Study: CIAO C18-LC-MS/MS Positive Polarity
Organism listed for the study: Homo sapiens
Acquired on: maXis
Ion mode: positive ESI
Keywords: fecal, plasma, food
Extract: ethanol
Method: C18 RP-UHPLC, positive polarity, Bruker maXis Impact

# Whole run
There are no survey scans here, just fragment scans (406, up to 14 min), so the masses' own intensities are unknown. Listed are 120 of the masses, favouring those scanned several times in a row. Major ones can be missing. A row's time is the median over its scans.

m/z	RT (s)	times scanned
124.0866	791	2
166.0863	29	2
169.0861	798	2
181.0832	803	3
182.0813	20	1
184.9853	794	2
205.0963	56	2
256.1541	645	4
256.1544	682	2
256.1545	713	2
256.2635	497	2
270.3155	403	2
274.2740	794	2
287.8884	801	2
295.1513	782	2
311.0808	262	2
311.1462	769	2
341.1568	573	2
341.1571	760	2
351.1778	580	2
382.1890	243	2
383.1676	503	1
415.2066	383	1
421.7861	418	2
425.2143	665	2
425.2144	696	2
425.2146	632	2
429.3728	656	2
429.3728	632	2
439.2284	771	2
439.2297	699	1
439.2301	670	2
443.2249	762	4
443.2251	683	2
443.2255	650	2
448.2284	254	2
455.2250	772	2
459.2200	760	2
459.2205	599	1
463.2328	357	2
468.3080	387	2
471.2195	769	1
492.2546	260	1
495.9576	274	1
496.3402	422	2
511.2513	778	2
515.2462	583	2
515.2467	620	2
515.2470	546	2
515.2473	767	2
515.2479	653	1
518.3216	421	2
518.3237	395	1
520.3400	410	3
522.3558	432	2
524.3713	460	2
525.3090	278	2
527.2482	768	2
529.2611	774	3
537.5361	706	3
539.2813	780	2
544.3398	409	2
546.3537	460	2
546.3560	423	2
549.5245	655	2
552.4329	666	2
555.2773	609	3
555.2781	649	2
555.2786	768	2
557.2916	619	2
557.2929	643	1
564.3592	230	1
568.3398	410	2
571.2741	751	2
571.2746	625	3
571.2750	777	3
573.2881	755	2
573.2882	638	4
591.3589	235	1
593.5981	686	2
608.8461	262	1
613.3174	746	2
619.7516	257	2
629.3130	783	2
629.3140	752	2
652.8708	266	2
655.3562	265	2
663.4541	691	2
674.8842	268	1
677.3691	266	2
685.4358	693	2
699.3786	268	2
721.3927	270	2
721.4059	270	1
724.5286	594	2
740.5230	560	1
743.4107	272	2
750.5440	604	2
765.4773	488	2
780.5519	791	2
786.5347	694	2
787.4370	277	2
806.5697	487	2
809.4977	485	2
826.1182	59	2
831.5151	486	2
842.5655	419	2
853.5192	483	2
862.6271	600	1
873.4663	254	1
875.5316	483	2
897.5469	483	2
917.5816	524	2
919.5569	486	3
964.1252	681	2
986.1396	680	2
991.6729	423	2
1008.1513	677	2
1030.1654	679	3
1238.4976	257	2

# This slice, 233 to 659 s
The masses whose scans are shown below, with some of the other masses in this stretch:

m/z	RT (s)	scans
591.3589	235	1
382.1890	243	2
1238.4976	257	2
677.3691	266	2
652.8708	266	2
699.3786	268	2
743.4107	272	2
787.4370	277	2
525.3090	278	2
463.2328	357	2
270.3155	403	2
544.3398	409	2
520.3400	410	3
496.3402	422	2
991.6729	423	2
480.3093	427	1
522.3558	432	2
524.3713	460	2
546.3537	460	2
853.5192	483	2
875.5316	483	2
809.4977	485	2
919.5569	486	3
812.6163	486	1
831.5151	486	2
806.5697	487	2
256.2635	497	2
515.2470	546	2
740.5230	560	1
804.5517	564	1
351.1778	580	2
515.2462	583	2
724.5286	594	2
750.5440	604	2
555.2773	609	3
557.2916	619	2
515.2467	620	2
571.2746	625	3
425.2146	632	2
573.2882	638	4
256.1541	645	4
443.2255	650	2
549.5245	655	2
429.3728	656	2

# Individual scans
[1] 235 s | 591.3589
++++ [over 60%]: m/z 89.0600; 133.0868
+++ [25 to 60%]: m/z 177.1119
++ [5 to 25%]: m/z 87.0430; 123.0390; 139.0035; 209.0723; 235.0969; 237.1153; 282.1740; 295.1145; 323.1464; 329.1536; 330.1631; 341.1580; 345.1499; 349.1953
The ion is C26H55O14+. Another ion of the same compound would help confirm this.
Peaks: 235.0969: C13H15O4+ | 177.1119: C8H17O4+ | 133.0868: C6H13O3+ | 89.0600: C4H9O2+

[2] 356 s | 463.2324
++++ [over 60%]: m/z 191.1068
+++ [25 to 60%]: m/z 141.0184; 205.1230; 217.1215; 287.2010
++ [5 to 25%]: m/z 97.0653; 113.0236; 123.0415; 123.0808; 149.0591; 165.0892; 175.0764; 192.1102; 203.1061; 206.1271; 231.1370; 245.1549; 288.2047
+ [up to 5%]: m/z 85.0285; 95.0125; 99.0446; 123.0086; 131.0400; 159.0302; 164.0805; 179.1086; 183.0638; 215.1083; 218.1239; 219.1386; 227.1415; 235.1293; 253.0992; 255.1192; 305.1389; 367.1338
The ion is C25H35O8+.
Peaks: 287.2010: C19H27O2+ loss of C6H8O6 | 245.1549: C16H21O2+ | 205.1230: C13H17O2+ | 203.1061: C13H15O2+ | 191.1068: C12H15O2+ | 175.0764: C11H11O2+ | 149.0591: C9H9O2+ | 141.0184: C6H5O4+ | 113.0236: C5H5O3+ | 99.0446: C5H7O2+ | 97.0653: C6H9O+

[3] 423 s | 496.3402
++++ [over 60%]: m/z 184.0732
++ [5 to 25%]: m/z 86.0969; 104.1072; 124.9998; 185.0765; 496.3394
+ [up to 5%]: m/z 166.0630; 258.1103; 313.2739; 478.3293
Level 3: LPC 16:0 | C24H50NO7P | [M+H]+.
Peaks: 496.3394: C24H51NO7P+ (precursor) | 313.2739: C19H37O3+ loss of C5H14NO4P | 184.0732: C5H15NO4P+ | 124.9998: C2H6O4P+ | 104.1072: C5H14NO+ | 86.0969: C5H12N+

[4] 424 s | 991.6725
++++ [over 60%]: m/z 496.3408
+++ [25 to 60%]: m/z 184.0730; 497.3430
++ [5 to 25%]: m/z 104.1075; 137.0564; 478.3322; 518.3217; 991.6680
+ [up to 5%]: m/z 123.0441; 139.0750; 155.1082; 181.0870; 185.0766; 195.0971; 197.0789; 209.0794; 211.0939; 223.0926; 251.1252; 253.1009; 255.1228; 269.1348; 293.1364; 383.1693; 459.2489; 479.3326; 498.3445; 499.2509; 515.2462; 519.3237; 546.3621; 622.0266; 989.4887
Comes out with scan 3, and together they fit one molecule, C24H50NO7P, as [M+H]+ there and [2M+H]+ here. So this ion is probably C48H101N2O14P2+.
Peaks: 991.6680: C48H101N2O14P2+ (precursor) | 478.3322: C31H44NO3+ | 251.1252: C9H19N2O6+ | 184.0730: C5H15NO4P+ | 104.1075: C5H14NO+

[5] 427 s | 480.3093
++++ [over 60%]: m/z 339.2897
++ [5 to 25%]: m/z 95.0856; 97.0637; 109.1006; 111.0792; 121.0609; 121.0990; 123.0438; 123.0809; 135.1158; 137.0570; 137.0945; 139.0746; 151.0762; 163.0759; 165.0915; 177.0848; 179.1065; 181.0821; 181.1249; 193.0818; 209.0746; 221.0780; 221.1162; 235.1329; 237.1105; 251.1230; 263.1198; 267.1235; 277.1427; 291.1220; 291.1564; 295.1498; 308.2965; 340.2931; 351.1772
lysophosphatidylethanolamine; LPE 18:1; C23H46NO7P; [M+H]+. The chain is known only by its carbons and double bonds.
Peaks: 339.2897: C21H39O3+ loss of C2H8NO4P | 308.2965: C20H38NO+ loss of C3H9O6P | 235.1329: C14H19O3+ | 179.1065: C11H15O2+ | 165.0915: C10H13O2+ | 163.0759: C10H11O2+ | 151.0762: C9H11O2+ | 139.0746: C8H11O2+ | 109.1006: C8H13+ | 95.0856: C7H11+

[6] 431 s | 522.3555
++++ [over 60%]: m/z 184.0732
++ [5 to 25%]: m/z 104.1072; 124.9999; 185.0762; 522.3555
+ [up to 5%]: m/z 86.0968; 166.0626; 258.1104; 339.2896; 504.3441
[M+H]+ of LPC 18:1, C26H52NO7P (rule-based lipid annotation).
Peaks: 522.3555: C26H53NO7P+ (precursor) | 504.3441: C26H51NO6P+ loss of H2O | 184.0732: C5H15NO4P+ | 124.9999: C2H6O4P+ | 104.1072: C5H14NO+ | 86.0968: C5H12N+

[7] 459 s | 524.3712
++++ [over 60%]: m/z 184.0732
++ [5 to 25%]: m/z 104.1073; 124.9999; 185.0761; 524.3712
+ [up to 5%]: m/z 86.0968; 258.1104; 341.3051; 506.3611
Level 3: LPC 18:0 | C26H54NO7P | [M+H]+. The spectrum gives chain length, not branching or attachment site.
Peaks: 524.3712: C26H55NO7P+ (precursor) | 506.3611: C26H53NO6P+ loss of H2O | 184.0732: C5H15NO4P+ | 124.9999: C2H6O4P+ | 104.1073: C5H14NO+ | 86.0968: C5H12N+

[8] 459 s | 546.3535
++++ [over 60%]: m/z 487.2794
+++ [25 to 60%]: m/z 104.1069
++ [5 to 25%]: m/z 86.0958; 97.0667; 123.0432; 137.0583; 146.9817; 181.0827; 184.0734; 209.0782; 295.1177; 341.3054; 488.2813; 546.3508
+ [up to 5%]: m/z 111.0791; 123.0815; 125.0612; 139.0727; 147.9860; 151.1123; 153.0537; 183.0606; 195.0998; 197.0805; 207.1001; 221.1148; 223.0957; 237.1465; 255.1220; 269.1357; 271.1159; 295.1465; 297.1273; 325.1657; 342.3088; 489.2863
Appears at about the same time as scan 7, and together they fit one molecule, C26H54NO7P, as [M+H]+ there and [M+Na]+ here. [M+Na]+ of C26H54NO7P. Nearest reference: LPC 18:0; the fit is partial. Branching and the place of the chain on the backbone are not determined.
Peaks: 546.3508: C26H54NNaO7P+ (precursor) | 487.2794: C23H45NaO7P+ loss of C3H9N | 341.3054: C21H41O3+ | 146.9817: C2H5NaO4P+ | 104.1069: C5H14NO+ | 86.0958: C5H12N+

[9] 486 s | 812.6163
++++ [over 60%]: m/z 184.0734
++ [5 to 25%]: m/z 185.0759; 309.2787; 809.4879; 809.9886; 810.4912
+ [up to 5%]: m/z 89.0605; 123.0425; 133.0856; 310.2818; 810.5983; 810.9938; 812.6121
Level 3: PC 38:3 | C46H86NO8P | [M+H]+. Only the total of carbons and double bonds is known.
Peaks: 812.6121: C46H87NO8P+ (precursor) | 309.2787: C20H37O2+ | 184.0734: C5H15NO4P+

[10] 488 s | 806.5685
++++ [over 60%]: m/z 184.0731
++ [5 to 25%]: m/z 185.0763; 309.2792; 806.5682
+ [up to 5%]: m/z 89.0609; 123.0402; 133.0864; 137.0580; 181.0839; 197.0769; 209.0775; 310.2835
phosphatidylcholine; PC 38:6; C46H80NO8P; [M+H]+.
Peaks: 806.5682: C46H81NO8P+ (precursor) | 309.2792: C20H37O2+ | 184.0731: C5H15NO4P+

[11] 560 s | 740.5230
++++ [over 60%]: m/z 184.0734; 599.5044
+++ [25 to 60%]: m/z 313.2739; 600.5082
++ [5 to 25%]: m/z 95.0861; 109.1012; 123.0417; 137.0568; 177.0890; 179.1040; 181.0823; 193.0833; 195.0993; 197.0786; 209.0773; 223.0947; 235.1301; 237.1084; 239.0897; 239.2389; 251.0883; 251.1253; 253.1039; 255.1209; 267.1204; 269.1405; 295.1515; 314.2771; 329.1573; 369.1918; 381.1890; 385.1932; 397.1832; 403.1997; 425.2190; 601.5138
The ion is C41H75NO8P+.
Peaks: 599.5044: C39H67O4+ loss of C2H8NO4P | 385.1932: C23H30O3P+ | 313.2739: C19H37O3+ | 184.0734: C5H15NO4P+ | 109.1012: C8H13+ | 95.0861: C7H11+

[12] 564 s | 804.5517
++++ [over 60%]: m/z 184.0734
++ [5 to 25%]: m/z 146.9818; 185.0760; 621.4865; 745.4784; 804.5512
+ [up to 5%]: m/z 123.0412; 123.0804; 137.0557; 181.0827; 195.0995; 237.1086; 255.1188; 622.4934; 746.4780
[M+H]+ of PC 38:7, C46H78NO8P.
Peaks: 804.5512: C46H79NO8P+ (precursor) | 745.4784: C43H70O8P+ loss of C3H9N | 184.0734: C5H15NO4P+

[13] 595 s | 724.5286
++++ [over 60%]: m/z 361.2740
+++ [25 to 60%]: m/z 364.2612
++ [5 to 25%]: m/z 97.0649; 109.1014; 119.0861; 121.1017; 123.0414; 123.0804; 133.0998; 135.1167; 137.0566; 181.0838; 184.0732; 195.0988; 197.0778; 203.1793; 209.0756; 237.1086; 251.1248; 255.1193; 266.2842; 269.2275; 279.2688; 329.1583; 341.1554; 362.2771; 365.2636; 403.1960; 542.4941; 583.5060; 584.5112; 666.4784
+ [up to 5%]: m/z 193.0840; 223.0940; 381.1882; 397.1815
The ion is C41H75NO7P+. Likely class: Glycerophospholipids.
Peaks: 542.4941: C36H64NO2+ loss of C5H11O5P | 364.2612: C18H39NO4P+ | 361.2740: C23H37O3+ | 279.2688: C19H35O+ | 269.2275: C20H29+ | 266.2842: C18H36N+ | 203.1793: C15H23+ | 184.0732: C5H15NO4P+ | 135.1167: C10H15+ | 121.1017: C9H13+ | 119.0861: C9H11+ | 109.1014: C8H13+ | 97.0649: C6H9O+

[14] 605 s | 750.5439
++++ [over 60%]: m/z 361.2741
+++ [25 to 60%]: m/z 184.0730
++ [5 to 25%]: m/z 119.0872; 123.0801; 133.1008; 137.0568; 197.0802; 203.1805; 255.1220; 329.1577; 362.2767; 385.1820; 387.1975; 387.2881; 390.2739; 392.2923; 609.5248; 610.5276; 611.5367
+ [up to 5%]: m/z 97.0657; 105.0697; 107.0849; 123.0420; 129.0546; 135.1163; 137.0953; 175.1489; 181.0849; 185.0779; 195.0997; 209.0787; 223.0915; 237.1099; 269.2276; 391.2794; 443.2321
The ion is C43H77NO7P+.
Peaks: 609.5248: C41H69O3+ loss of C2H8NO4P | 392.2923: C20H43NO4P+ | 387.2881: C25H39O3+ | 387.1975: C26H27O3+ | 361.2741: C23H37O3+ | 269.2276: C20H29+ | 203.1805: C15H23+ | 184.0730: C5H15NO4P+ | 175.1489: C13H19+ | 137.0953: C9H13O+ | 135.1163: C10H15+ | 133.1008: C10H13+ | 129.0546: C6H9O3+ | 107.0849: C8H11+ | 105.0697: C8H9+ | 97.0657: C6H9O+

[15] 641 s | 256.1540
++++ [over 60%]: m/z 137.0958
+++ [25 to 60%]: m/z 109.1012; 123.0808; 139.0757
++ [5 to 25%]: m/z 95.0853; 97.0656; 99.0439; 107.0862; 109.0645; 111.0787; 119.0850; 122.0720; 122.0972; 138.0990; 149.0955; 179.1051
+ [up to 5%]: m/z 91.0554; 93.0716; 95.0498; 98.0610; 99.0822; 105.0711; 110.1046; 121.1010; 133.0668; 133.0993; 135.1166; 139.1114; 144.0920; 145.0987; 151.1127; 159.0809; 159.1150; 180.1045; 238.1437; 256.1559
The ion is C13H22NO4+.
Peaks: 256.1559: C13H22NO4+ (precursor) | 159.0809: C11H11O+ | 151.1127: C10H15O+ loss of C3H7NO3 | 149.0955: C10H13O+ loss of C3H9NO3 | 139.1114: C9H15O+ loss of C4H7NO3 | 139.0757: C8H11O2+ loss of C5H11NO2 | 137.0958: C9H13O+ loss of C4H9NO3 | 122.0972: C8H12N+ loss of C5H10O4 | 121.1010: C9H13+ loss of C4H9NO4 | 119.0850: C9H11+ loss of C4H11NO4 | 109.1012: C8H13+ loss of C5H9NO4 | 109.0645: C7H9O+ loss of C6H13NO3 | 107.0862: C8H11+ loss of C5H11NO4 | 99.0439: C5H7O2+ loss of C8H15NO2 | 98.0610: C5H8NO+ loss of C8H14O3 | 97.0656: C6H9O+ loss of C7H13NO3 | 95.0853: C7H11+ loss of C6H11NO4

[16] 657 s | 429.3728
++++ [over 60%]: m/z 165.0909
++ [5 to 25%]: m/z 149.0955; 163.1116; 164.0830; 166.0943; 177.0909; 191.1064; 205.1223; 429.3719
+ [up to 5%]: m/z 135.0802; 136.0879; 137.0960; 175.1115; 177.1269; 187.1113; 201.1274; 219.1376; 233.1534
The ion is C29H49O2+.
Peaks: 429.3719: C29H49O2+ (precursor) | 219.1376: C14H19O2+ | 205.1223: C13H17O2+ | 191.1064: C12H15O2+ | 177.0909: C11H13O2+ | 165.0909: C10H13O2+ | 164.0830: C10H12O2+• | 163.1116: C11H15O+ | 149.0955: C10H13O+ | 137.0960: C9H13O+

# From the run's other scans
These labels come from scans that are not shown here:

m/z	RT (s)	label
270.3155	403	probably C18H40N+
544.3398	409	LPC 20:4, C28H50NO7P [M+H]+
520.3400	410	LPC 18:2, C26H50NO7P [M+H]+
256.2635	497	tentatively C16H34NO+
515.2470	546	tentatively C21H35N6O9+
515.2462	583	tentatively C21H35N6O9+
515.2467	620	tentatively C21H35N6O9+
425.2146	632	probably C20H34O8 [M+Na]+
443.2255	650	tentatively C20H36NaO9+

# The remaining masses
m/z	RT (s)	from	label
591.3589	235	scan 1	probably C26H55O14+
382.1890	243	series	probably a PEG-type polymer or detergent, one of a series 44.026 Da apart in neutral mass
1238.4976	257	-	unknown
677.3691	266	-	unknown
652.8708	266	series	probably a PEG-type polymer or detergent, one of a series 44.026 Da apart in neutral mass
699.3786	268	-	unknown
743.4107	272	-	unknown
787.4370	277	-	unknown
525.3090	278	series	probably a PEG-type polymer or detergent, one of a series 44.026 Da apart in neutral mass
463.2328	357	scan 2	C25H35O8+
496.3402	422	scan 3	LPC 16:0, C24H50NO7P [M+H]+
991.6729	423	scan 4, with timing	probably [2M+H]+ of the molecule that gives 496.3402 (LPC 16:0)
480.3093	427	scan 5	LPE 18:1, C23H46NO7P [M+H]+
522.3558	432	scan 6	LPC 18:1, C26H52NO7P [M+H]+
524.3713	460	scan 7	LPC 18:0, C26H54NO7P [M+H]+
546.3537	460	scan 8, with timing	probably [M+Na]+ of the molecule that gives 524.3713 (LPC 18:0)
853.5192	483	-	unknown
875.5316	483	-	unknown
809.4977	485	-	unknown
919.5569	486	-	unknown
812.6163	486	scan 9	PC 38:3, C46H86NO8P [M+H]+
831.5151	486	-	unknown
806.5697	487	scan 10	PC 38:6, C46H80NO8P [M+H]+
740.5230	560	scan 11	C41H75NO8P+
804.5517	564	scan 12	PC 38:7, C46H78NO8P [M+H]+
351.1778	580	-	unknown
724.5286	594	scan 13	C41H75NO7P+
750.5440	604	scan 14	C43H77NO7P+
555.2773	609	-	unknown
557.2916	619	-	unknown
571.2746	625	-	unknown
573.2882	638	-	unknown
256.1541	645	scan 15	C13H22NO4+
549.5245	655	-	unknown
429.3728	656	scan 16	C29H49O2+

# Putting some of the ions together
- At 422 s, 2 masses probably come from one molecule, LPC 16:0 (C24H50NO7P): 496.3402 [M+H]+ and 991.6729 [2M+H]+.
- At 460 s, 2 masses probably come from one molecule, LPC 18:0 (C26H54NO7P): 524.3713 [M+H]+ and 546.3537 [M+Na]+.